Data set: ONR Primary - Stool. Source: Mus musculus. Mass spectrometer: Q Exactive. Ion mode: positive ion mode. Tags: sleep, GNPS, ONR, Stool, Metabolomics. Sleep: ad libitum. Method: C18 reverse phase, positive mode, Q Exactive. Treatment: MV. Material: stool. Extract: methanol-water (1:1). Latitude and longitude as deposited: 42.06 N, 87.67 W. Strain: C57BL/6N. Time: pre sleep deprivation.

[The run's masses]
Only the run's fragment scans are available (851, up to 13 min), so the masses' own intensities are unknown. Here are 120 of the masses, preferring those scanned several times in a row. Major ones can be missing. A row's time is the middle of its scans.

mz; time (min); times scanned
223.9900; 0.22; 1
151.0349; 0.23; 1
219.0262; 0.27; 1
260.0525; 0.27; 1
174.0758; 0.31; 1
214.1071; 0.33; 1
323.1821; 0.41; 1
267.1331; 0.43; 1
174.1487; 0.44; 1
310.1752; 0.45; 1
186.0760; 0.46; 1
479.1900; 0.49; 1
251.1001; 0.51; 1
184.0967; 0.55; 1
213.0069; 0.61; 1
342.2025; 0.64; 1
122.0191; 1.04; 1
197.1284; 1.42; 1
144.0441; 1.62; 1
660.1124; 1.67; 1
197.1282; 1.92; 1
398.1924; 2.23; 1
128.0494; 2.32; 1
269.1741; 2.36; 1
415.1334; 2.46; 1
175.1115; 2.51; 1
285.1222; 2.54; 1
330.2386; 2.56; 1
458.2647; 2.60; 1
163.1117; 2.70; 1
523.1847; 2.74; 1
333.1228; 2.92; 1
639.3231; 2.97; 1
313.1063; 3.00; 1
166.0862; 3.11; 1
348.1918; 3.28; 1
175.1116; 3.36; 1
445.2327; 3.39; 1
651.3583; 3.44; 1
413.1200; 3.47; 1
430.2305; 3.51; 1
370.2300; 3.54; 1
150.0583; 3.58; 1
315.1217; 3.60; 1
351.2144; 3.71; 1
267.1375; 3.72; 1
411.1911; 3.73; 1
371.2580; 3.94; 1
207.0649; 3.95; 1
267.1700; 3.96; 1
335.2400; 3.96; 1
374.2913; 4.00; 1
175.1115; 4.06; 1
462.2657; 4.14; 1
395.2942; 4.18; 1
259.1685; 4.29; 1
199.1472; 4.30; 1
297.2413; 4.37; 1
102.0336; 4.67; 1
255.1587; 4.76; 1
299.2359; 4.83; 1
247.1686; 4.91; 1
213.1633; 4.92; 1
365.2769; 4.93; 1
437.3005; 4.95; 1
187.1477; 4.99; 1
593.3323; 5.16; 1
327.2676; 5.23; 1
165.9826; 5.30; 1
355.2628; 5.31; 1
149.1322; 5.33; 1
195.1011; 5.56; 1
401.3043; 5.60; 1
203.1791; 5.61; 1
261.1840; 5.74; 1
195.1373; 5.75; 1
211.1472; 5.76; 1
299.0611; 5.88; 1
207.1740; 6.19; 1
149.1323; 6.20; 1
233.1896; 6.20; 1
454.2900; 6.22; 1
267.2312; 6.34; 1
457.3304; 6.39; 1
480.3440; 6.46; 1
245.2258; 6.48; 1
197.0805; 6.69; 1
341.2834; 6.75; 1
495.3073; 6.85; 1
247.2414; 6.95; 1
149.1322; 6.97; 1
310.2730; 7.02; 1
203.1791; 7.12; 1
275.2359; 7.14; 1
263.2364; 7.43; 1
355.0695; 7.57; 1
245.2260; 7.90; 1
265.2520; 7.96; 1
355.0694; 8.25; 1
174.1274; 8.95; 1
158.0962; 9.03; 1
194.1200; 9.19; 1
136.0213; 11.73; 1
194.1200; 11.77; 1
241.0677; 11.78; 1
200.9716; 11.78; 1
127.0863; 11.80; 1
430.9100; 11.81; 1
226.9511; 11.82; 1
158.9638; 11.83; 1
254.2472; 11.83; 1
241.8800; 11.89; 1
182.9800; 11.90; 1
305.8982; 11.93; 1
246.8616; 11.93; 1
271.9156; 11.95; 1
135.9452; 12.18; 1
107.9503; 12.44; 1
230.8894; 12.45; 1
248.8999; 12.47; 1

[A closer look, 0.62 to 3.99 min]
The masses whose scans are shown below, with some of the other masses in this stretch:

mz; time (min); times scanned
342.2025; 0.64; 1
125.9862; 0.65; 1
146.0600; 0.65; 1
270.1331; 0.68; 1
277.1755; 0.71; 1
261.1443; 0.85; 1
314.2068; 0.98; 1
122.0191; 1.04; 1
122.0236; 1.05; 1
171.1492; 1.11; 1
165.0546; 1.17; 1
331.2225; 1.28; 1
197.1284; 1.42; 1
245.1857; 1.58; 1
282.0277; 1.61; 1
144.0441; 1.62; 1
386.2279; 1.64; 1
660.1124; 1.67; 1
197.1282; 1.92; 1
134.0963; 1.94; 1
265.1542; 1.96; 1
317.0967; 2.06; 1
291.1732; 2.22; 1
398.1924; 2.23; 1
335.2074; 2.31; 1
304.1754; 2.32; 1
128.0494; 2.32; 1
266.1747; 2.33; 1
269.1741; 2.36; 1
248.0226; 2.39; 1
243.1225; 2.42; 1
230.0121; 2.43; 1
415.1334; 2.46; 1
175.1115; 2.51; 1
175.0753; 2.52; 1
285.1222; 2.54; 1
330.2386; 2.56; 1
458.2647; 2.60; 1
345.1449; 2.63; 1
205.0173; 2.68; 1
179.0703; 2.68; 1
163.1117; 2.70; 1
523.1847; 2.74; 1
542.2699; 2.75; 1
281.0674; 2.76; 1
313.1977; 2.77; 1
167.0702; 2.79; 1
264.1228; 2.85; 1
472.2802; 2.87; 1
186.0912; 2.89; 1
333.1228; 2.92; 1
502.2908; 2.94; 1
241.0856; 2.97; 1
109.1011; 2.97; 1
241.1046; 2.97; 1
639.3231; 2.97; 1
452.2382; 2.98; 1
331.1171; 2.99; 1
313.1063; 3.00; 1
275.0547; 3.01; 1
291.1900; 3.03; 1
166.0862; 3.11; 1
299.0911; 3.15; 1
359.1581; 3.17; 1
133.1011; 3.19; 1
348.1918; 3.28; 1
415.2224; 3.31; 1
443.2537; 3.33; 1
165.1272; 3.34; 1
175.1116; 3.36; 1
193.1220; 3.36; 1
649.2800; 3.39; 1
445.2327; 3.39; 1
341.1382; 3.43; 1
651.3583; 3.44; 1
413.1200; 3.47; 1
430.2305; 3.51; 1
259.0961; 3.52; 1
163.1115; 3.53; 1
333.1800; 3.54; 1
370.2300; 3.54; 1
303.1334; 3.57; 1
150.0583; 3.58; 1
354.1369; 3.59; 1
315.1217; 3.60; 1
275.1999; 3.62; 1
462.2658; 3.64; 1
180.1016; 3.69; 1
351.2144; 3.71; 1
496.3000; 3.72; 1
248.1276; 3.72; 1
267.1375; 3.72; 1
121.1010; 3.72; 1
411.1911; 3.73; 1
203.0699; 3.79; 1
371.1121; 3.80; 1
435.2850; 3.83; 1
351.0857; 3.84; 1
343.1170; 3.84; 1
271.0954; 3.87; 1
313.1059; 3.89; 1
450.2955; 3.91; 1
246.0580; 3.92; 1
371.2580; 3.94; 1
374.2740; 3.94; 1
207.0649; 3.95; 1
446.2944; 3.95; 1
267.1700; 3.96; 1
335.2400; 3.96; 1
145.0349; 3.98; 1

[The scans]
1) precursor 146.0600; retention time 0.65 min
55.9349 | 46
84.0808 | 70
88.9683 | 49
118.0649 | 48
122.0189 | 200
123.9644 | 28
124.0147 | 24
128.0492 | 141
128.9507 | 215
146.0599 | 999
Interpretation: Composition C9H8NO+; not identified further.

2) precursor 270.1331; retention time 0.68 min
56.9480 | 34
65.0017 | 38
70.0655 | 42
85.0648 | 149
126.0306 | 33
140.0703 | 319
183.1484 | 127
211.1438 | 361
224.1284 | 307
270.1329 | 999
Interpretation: Ion formula probably C13H20NO5+. A better scan would help confirm this.
Annotated peaks: 65.0017: C4HO+; 70.0655: C4H8N+; 85.0648: C5H9O+; 140.0703: C7H10NO2+; 224.1284: C12H18NO3+ (loss of CH2O2); 270.1329: C13H20NO5+ precursor

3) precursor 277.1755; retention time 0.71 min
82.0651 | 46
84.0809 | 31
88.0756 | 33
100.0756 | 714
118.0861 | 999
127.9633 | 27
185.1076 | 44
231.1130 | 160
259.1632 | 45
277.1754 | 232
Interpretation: Likely formula C12H24N2O5 ([M+H]+, ion C12H25N2O5+).
Annotated peaks: 82.0651: C5H8N+; 100.0756: C5H10NO+; 118.0861: C5H12NO2+; 277.1754: C12H25N2O5+ precursor

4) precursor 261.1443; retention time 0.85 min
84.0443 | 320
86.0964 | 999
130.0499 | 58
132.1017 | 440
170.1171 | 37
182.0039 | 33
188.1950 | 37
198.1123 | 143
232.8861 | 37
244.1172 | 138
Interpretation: C11H20N2O5, seen as [M+H]+. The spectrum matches gamma-Glutamylleucine, CC(C)CC(NC(=O)CCC(N)C(=O)O)C(=O)O (MSI level 2). No standard was run, so an isomer is possible.
Annotated peaks: 84.0443: C4H6NO+; 86.0964: C5H12N+; 130.0499: C5H8NO3+; 132.1017: C6H14NO2+; 170.1171: C9H16NO2+ (loss of C2H5NO3); 198.1123: C10H16NO3+ (loss of CH5NO2); 244.1172: C11H18NO5+ (loss of NH3)

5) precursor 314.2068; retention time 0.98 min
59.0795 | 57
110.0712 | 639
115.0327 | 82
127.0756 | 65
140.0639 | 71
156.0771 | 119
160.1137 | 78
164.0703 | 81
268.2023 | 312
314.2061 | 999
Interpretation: Composition C15H28N3O4+; not identified further.
Ranked candidates for C15H27N3O4 [M+H]+: CCCCCC(O)C(CCO)n1cnc(CC(N)C(=O)O)c1 (in silico) (0.15); something else (0.85)
Annotated peaks: 110.0712: C5H8N3+; 127.0756: C7H11O2+; 156.0771: C6H10N3O2+; 164.0703: C9H10NO2+; 268.2023: C14H26N3O2+ (loss of CH2O2); 314.2061: C15H28N3O4+ precursor

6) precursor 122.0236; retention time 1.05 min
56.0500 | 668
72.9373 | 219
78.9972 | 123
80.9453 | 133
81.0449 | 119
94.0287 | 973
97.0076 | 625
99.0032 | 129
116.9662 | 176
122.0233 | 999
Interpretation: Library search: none. No formula scored well. Mass differences fit CO to 94.0287. Fragments with one fitting formula: 94.0287 C5H4NO+, 56.0500 C3H6N+.

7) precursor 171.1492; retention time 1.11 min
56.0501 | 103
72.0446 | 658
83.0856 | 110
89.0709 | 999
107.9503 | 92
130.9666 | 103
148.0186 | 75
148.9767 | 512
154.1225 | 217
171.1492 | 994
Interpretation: Likely formula C9H18N2O ([M+H]+, ion C9H19N2O+).
Ranked candidates for C9H18N2O [M+H]+: 3-Cyclohexyl-1,1-dimethylurea, CN(C)C(=O)NC1CCCCC1 (0.44); something else (0.56)
Annotated peaks: 56.0501: C3H6N+; 72.0446: C3H6NO+ (loss of C6H13N); 83.0856: C6H11+ (loss of C3H8N2O); 89.0709: C3H9N2O+ (loss of C6H10); 154.1225: C9H16NO+ (loss of NH3); 171.1492: C9H19N2O+ precursor

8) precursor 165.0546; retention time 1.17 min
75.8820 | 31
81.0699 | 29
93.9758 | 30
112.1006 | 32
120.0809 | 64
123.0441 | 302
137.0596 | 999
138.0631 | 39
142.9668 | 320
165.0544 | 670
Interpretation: Composition C9H9O3+; not identified further.
Annotated peaks: 123.0441: C7H7O2+ (loss of C2H2O); 137.0596: C8H9O2+ (loss of CO); 165.0544: C9H9O3+ precursor

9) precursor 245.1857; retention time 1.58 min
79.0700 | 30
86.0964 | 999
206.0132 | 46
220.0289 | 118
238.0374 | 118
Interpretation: Likely formula C12H24N2O3 ([M+H]+, ion C12H25N2O3+).
Annotated peaks: 86.0964: C5H12N+

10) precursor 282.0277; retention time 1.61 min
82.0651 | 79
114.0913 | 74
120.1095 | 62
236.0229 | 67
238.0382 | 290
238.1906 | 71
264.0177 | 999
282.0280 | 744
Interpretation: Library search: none. Candidate ion formulas, none certain: C8H12NO8S+ 0.80. The first would be C8H11NO8S as [M+H]+. If C8H12NO8S+: assigned product ions: 264.0177 C8H10NO7S+, 238.0382 C7H12NO6S+, 236.0229 C7H10NO6S+, 114.0913 C6H12NO+, 82.0651 C5H8N+. Mass differences fit H2O to 264.0177, CO2 to 238.0382.

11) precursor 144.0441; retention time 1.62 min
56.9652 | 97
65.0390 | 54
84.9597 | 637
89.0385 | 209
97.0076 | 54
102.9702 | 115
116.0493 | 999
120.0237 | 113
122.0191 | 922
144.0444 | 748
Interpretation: Composition C9H6NO+; not identified further.

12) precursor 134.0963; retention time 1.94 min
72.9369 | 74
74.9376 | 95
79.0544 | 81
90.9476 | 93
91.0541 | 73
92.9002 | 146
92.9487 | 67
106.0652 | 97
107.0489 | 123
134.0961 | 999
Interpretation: Composition C9H12N+; not identified further. May be an in-source fragment.

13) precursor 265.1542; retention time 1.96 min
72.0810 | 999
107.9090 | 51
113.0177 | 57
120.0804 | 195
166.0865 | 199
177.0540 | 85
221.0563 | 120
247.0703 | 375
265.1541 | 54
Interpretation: [M+H]+ of C14H20N2O3; a weak lead is Valylphenylalanine, CC(C)C(N)C(=O)NC(Cc1ccccc1)C(=O)O or something close to it. Class: Carboxylic acids and derivatives.
Annotated peaks: 72.0810: C4H10N+; 120.0804: C8H10N+; 166.0865: C9H12NO2+ (loss of C5H9NO); 177.0540: C10H9O3+ (loss of C4H12N2); 265.1541: C14H21N2O3+ precursor

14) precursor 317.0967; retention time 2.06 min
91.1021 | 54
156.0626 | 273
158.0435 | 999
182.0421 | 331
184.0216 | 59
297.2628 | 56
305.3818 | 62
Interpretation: Likely formula C11H14N6O4 ([M+Na]+, ion C11H14N6NaO4+).
Annotated peaks: 156.0626: C5H11NNaO3+; 158.0435: C5H5N5Na+; 182.0421: C6H9NNaO4+

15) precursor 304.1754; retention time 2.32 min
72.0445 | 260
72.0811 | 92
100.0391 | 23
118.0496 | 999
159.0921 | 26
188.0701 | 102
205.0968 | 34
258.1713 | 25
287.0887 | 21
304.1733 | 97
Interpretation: Ion formula probably C14H26NO6+.
Ranked candidates for C14H25NO6 [M+H]+: CC(C)(C)OC(=O)CN(CC(=O)O)CC(=O)OC(C)(C)C (0.23); something else (0.77)
Annotated peaks: 72.0445: C3H6NO+; 72.0811: C4H10N+; 118.0496: C4H8NO3+; 188.0701: C11H10NO2+; 304.1733: C14H26NO6+ precursor

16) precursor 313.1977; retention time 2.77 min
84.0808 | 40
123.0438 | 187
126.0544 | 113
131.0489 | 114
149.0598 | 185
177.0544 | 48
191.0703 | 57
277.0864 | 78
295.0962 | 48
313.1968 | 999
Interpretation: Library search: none. No formula scored well. Fragments with one fitting formula: 84.0808 C5H10N+.

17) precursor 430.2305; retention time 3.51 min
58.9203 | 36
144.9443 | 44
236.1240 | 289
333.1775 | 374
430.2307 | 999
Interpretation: Likely formula C21H33N3O5 ([M+Na]+, ion C21H33N3NaO5+). A better scan would help confirm this.
Annotated peaks: 236.1240: C8H18N3O5+; 333.1775: C16H26N2NaO4+ (loss of C5H7NO); 430.2307: C21H33N3NaO5+ precursor

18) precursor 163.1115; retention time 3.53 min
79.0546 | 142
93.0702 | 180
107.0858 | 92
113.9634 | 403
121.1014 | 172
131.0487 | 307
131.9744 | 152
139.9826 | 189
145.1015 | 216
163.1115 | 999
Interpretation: Composition C11H15O+; not identified further.

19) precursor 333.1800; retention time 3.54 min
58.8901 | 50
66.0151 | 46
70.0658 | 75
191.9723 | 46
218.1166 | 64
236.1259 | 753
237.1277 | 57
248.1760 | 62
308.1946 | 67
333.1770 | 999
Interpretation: Likely formula C16H26N2O4 ([M+Na]+, ion C16H26N2NaO4+).
Annotated peaks: 70.0658: C4H8N+; 218.1166: C13H16NO2+; 236.1259: C11H19NNaO3+ (loss of C5H7NO); 333.1770: C16H26N2NaO4+ precursor

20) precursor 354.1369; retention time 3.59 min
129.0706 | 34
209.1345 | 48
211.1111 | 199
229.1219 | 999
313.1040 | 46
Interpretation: Ion formula probably C17H24NO5S+.
Annotated peaks: 211.1111: C15H15O+; 229.1219: C15H17O2+

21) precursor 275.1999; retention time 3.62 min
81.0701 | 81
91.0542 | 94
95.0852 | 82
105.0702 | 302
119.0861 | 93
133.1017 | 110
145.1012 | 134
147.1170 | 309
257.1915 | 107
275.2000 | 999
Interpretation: Composition C18H27O2+; not identified further. A better scan would help confirm this.
Annotated peaks: 81.0701: C6H9+; 91.0542: C7H7+; 95.0852: C7H11+; 105.0702: C8H9+; 119.0861: C9H11+; 133.1017: C10H13+; 145.1012: C11H13+; 147.1170: C11H15+; 275.2000: C18H27O2+ precursor

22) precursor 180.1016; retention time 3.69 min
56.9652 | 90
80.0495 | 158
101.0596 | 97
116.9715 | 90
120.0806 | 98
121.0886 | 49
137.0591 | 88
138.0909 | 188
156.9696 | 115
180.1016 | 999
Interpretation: Likely formula C10H14NO2 ([M]+, ion C10H14NO2+). Class: Pyridines and derivatives.
Ranked candidates for C10H14NO2 [M]+: CC(=O)OCCC[n+]1ccccc1 (in silico) (0.18); something else (0.82)
Annotated peaks: 80.0495: C5H6N+; 101.0596: C5H9O2+ (loss of C5H5N); 120.0806: C8H10N+ (loss of C2H4O2); 121.0886: C8H11N+•; 137.0591: C8H9O2+ (loss of C2H5N); 138.0909: C8H12NO+ (loss of C2H2O); 180.1016: C10H14NO2+ precursor

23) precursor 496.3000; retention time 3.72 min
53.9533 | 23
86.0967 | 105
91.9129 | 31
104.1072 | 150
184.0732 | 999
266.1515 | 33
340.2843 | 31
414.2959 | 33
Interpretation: Lipid PC 15:0 (C23H46NO8P, [M+H]+); chains and positions are not fixed.
Annotated peaks: 86.0967: C5H12N+; 104.1072: C5H14NO+; 184.0732: C5H15NO4P+

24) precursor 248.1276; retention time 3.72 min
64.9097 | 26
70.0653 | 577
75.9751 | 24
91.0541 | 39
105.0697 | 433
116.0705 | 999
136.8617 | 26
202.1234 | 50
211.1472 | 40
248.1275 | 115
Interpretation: [M+H]+ of C14H17NO3; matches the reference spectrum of O=C(O)C1CCCN1C(=O)CCc1ccccc1. Regioisomers cannot be ruled out by MS2.
Annotated peaks: 70.0653: C4H8N+ pyrrolinium (proline/pyrrolidine immonium); 91.0541: C7H7+ benzyl/tropylium; 105.0697: C8H9+ (piece *CCc1ccccc1); 116.0705: C5H10NO2+ (piece *N1CCCC1C(=O)O); 202.1234: C13H16NO+ (loss of CH2O2); 248.1275: C14H18NO3+ precursor

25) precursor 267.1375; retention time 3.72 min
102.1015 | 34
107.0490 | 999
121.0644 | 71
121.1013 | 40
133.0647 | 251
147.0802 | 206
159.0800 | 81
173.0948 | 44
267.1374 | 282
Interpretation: Composition C18H19O2+; not identified further.
Annotated peaks: 107.0490: C7H7O+; 121.0644: C8H9O+; 121.1013: C9H13+; 133.0647: C9H9O+; 147.0802: C10H11O+; 159.0800: C11H11O+; 267.1374: C18H19O2+ precursor

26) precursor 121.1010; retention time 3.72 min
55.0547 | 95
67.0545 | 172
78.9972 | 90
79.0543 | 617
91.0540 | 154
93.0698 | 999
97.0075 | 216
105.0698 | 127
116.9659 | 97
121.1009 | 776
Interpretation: Composition C9H13+; not identified further.
Annotated peaks: 55.0547: C4H7+ (loss of C5H6); 67.0545: C5H7+ (loss of C4H6); 79.0543: C6H7+ (loss of C3H6); 91.0540: C7H7+ (loss of C2H6); 93.0698: C7H9+ (loss of C2H4); 105.0698: C8H9+ (loss of CH4); 121.1009: C9H13+ precursor

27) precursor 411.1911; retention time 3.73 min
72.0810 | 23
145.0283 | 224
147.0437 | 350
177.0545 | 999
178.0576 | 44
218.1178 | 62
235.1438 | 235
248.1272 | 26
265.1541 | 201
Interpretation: [M+H]+ of C23H26N2O5, probably COc1cc(C=CC(=O)NCCCCNC(=O)C=Cc2ccc(O)cc2)ccc1O. Class: Cinnamic acids and derivatives.
Ranked candidates for C23H26N2O5 [M+H]+: COc1cc(C=CC(=O)NCCCCNC(=O)C=Cc2ccc(O)cc2)ccc1O (0.72); Coumaroyl feruloylputrescine, COc1cc(C=CC(=O)N(CCCCN)C(=O)C=Cc2ccc(O)cc2)ccc1O (0.04); something else (0.24)
Annotated peaks: 145.0283: C9H5O2+; 147.0437: C9H7O2+ coumaroyl acylium; 177.0545: C10H9O3+ feruloyl acylium; 218.1178: C13H16NO2+ (piece *CCCCNC(=O)C=Cc1ccc(O)cc1); 235.1438: C13H19N2O2+ (piece *NCCCCNC(=O)C=Cc1ccc(O)cc1); 265.1541: C14H21N2O3+

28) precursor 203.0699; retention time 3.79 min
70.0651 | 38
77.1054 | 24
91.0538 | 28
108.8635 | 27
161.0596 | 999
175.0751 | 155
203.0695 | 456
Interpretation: Composition C12H11O3+; not identified further.
Annotated peaks: 161.0596: C10H9O2+ (loss of C2H2O); 175.0751: C11H11O2+ (loss of CO); 203.0695: C12H11O3+ precursor

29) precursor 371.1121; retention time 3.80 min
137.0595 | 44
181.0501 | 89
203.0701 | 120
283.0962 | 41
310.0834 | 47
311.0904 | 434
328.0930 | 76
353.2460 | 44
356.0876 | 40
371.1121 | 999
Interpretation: Composition C20H19O7+; not identified further.
Annotated peaks: 137.0595: C8H9O2+; 181.0501: C9H9O4+; 203.0701: C12H11O3+; 283.0962: C17H15O4+ (loss of C3H4O3); 310.0834: C18H14O5+•; 311.0904: C18H15O5+ (loss of C2H4O2); 328.0930: C18H16O6+•; 371.1121: C20H19O7+ precursor

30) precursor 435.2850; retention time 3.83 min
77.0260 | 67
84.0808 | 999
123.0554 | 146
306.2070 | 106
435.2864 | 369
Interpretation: Composition C24H39N2O5+; not identified further. A better scan would help confirm this.
Annotated peaks: 84.0808: C5H10N+; 123.0554: C6H7N2O+; 306.2070: C18H28NO3+; 435.2864: C24H39N2O5+ precursor

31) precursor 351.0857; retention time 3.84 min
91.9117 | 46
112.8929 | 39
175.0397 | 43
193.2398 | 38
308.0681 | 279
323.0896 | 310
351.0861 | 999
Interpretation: Composition C20H15O6+; not identified further.

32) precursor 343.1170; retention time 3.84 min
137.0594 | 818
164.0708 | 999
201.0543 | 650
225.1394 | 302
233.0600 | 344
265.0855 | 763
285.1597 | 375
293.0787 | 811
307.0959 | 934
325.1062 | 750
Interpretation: Ion formula probably C19H19O6+.
Annotated peaks: 137.0594: C8H9O2+; 201.0543: C12H9O3+; 233.0600: C16H9O2+; 265.0855: C17H13O3+ (loss of C2H6O3); 307.0959: C19H15O4+ (loss of 2 H2O); 325.1062: C19H17O5+ (loss of H2O)

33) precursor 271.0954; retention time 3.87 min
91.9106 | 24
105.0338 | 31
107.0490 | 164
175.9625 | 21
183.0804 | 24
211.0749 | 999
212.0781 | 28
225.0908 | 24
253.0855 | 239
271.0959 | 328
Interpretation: Composition C16H15O4+; not identified further.
Annotated peaks: 107.0490: C7H7O+; 211.0749: C14H11O2+ (loss of C2H4O2); 253.0855: C16H13O3+ (loss of H2O); 271.0959: C16H15O4+ precursor

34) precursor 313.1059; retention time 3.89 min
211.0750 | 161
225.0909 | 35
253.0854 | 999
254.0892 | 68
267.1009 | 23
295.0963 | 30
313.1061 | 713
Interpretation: Ion formula probably C18H17O5+.
Ranked candidates for C18H16O5 [M+H]+: Combretastatin D-1, O=C1CCc2ccc(O)c(c2)Oc2ccc(cc2)C2OC2CO1 (0.26); O=C1CCc2ccc(O)c(c2)Oc2cccc(c2)C2OC2CO1 (0.04); something else (0.70)
Annotated peaks: 211.0750: C14H11O2+; 253.0854: C16H13O3+ (loss of C2H4O2); 313.1061: C18H17O5+ precursor

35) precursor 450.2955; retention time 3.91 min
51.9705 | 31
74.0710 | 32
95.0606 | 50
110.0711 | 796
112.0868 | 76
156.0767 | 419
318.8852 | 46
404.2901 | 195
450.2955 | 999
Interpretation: Likely formula C24H39N3O5 ([M+H]+, ion C24H40N3O5+). Class: Carboxylic acids and derivatives.
Annotated peaks: 95.0606: C5H7N2+; 110.0711: C5H8N3+; 112.0868: C5H10N3+; 156.0767: C6H10N3O2+; 404.2901: C23H38N3O3+ (loss of CH2O2); 450.2955: C24H40N3O5+ precursor

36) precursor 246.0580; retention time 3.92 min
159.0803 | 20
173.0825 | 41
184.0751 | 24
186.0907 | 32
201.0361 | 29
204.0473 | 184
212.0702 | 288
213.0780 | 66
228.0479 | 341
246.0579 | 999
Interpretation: Likely formula C13H11NO2S ([M+H]+, ion C13H12NO2S+).
Annotated peaks: 159.0803: C11H11O+ (loss of C2HNOS); 173.0825: C11H11NO+•; 184.0751: C12H10NO+ (loss of CH2OS); 186.0907: C12H12NO+ (loss of COS); 201.0361: C12H9OS+ (loss of CH3NO); 204.0473: C11H10NOS+ (loss of C2H2O); 212.0702: C13H10NO2+ (loss of H2S); 213.0780: C13H11NO2+•; 228.0479: C13H10NOS+ (loss of H2O); 246.0579: C13H12NO2S+ precursor

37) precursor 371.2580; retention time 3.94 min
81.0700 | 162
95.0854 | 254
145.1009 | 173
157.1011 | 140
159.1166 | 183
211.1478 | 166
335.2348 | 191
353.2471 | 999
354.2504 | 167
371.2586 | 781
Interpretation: Composition C24H35O3+; not identified further. Class: Steroids and steroid derivatives.
Annotated peaks: 81.0700: C6H9+; 95.0854: C7H11+; 145.1009: C11H13+; 157.1011: C12H13+; 159.1166: C12H15+; 211.1478: C16H19+; 353.2471: C24H33O2+ (loss of H2O); 371.2586: C24H35O3+ precursor

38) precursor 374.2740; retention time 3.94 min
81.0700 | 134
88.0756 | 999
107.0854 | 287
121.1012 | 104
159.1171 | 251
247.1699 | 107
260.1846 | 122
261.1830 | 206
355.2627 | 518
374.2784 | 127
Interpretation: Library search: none. No formula scored well. Fragments with one fitting formula: 159.1171 C12H15+, 121.1012 C9H13+, 107.0854 C8H11+, 88.0756 C4H10NO+, 81.0700 C6H9+.

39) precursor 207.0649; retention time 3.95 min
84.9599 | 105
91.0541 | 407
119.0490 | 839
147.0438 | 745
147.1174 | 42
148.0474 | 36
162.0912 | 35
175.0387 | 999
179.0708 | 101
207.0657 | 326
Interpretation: Level 2: Sinapic acid | C11H12O5 | [M+H-H2O]+ | COc1cc(C=CC(=O)O)cc(OC)c1O Isomers are not excluded.
Annotated peaks: 91.0541: C7H7+ benzyl/tropylium; 119.0490: C8H7O+ (loss of C3H4O3); 147.0438: C9H7O2+ coumaroyl acylium; 175.0387: C10H7O3+ (loss of CH4O); 179.0708: C10H11O3+ (loss of CO); 207.0657: C11H11O4+ precursor

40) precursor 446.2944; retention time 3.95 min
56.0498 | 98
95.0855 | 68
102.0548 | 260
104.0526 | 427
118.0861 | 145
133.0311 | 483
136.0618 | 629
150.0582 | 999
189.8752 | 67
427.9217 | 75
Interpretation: Likely formula C23H43NO5S ([M+H]+, ion C23H44NO5S+). Class: Carboxylic acids and derivatives.
Annotated peaks: 56.0498: C3H6N+; 95.0855: C7H11+; 102.0548: C4H8NO2+; 104.0526: C4H10NS+; 118.0861: C5H12NO2+; 133.0311: C5H9O2S+; 150.0582: C5H12NO2S+

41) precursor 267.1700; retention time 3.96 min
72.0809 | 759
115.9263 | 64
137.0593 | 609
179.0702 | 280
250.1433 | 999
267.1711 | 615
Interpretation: [M+H]+ of C14H22N2O3, probably COc1cc(CCC(=O)NCCCCN)ccc1O. Class: Phenols.
Ranked candidates for C14H22N2O3 [M+H]+: COc1cc(CCC(=O)NCCCCN)ccc1O (0.77); something else (0.23)
Annotated peaks: 72.0809: C4H10N+ (piece *CCCCN); 137.0593: C8H9O2+ (piece *Cc1ccc(O)c(OC)c1); 179.0702: C10H11O3+ (piece *C(=O)CCc1ccc(O)c(OC)c1); 250.1433: C14H20NO3+ (loss of NH3); 267.1711: C14H23N2O3+ precursor

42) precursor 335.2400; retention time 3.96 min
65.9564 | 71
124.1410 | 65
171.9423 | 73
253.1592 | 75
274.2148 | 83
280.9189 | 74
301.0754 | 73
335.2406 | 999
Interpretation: Ion formula probably C20H32NO3+. The selected precursor is its M+1 isotope peak.

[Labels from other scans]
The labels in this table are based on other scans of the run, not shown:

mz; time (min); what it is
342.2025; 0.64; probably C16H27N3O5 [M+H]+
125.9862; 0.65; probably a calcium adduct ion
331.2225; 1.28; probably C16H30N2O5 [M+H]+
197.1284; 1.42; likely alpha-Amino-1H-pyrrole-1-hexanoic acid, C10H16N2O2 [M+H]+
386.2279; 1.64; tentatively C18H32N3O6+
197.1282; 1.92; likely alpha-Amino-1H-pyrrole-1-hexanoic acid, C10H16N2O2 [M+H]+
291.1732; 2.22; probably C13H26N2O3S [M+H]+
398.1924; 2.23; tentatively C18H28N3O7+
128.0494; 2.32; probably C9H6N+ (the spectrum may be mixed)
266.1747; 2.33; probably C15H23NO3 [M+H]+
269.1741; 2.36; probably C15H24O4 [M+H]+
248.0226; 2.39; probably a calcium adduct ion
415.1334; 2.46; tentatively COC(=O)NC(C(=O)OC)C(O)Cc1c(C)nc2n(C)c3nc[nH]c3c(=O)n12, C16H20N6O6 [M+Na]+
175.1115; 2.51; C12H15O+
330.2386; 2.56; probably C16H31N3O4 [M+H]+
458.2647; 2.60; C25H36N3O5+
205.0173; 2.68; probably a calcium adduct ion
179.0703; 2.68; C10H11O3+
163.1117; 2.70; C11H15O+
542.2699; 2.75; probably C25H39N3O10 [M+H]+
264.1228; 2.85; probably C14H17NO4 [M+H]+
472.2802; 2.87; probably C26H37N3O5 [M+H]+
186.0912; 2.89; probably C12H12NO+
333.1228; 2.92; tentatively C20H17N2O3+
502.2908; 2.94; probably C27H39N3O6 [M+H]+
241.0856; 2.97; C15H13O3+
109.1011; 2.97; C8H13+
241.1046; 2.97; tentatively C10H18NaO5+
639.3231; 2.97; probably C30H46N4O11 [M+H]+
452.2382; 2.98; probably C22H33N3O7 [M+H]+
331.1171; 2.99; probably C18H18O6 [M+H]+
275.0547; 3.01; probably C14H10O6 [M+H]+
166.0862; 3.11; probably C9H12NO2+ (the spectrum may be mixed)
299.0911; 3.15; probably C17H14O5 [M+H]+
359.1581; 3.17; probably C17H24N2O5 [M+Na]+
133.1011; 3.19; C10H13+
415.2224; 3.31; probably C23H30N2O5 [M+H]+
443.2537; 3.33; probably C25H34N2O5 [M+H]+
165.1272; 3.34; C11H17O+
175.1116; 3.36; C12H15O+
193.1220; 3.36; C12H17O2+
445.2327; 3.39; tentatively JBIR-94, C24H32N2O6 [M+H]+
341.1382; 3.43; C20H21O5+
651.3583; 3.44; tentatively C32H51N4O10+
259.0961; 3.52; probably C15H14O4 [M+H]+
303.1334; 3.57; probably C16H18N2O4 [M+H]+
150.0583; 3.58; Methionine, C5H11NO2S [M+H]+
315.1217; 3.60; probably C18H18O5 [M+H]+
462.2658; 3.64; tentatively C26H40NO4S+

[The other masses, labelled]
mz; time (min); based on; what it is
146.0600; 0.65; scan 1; probably C9H8NO+
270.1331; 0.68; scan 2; tentatively C13H20NO5+
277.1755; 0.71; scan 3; probably C12H24N2O5 [M+H]+
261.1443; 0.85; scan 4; putatively gamma-Glutamylleucine or an isomer, C11H20N2O5 [M+H]+
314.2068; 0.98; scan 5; C15H28N3O4+
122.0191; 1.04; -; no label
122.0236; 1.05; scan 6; no label
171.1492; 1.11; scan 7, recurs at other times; probably C9H18N2O [M+H]+ (perhaps background, or a peak's tail)
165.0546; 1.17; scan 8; C9H9O3+
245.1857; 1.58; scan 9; probably C12H24N2O3 [M+H]+
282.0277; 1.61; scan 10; no label
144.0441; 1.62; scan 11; probably C9H6NO+
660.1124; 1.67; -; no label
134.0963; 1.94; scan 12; probably C9H12N+
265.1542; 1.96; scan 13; tentatively Valylphenylalanine or an isomer, C14H20N2O3 [M+H]+
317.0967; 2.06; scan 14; probably C11H14N6O4 [M+Na]+
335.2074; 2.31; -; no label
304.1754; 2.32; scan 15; tentatively C14H26NO6+
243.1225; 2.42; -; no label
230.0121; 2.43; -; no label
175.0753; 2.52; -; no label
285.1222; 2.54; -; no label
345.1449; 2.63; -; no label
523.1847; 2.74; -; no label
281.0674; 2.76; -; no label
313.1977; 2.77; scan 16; no label
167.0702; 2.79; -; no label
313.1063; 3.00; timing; probably [M+H-H2O]+ of the molecule that gives 331.1171 (C18H18O6)
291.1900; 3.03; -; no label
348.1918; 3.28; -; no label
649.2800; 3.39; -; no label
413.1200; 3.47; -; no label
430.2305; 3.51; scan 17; probably C21H33N3O5 [M+Na]+
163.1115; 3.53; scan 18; probably C11H15O+
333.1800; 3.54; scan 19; probably C16H26N2O4 [M+Na]+
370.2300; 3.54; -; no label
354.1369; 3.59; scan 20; tentatively C17H24NO5S+
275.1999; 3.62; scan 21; probably C18H27O2+
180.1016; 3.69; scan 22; probably C10H14NO2 [M]+
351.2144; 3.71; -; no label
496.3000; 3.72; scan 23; PC 15:0, C23H46NO8P [M+H]+
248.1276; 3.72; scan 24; putatively O=C(O)C1CCCN1C(=O)CCc1ccccc1, C14H17NO3 [M+H]+
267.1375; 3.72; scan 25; C18H19O2+
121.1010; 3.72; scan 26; C9H13+
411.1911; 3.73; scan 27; likely COc1cc(C=CC(=O)NCCCCNC(=O)C=Cc2ccc(O)cc2)ccc1O, C23H26N2O5 [M+H]+
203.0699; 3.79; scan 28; C12H11O3+
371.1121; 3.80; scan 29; C20H19O7+
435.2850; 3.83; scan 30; probably C24H39N2O5+
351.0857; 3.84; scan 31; probably C20H15O6+
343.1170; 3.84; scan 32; tentatively C19H19O6+
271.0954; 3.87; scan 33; C16H15O4+
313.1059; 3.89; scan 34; tentatively C18H17O5+
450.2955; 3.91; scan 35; probably C24H39N3O5 [M+H]+
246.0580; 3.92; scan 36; probably C13H11NO2S [M+H]+
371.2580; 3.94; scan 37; C24H35O3+
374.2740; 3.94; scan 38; no label
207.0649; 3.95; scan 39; putatively Sinapic acid, C11H12O5 [M+H-H2O]+
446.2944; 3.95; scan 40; probably C23H43NO5S [M+H]+
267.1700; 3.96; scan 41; likely COc1cc(CCC(=O)NCCCCN)ccc1O, C14H22N2O3 [M+H]+
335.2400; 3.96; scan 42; perhaps an isotope peak of C20H32NO3+
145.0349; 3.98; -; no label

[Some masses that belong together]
- At 2.99 min, 2 masses probably come from one molecule, C18H18O6: 331.1171 [M+H]+ and 313.1063 [M+H-H2O]+.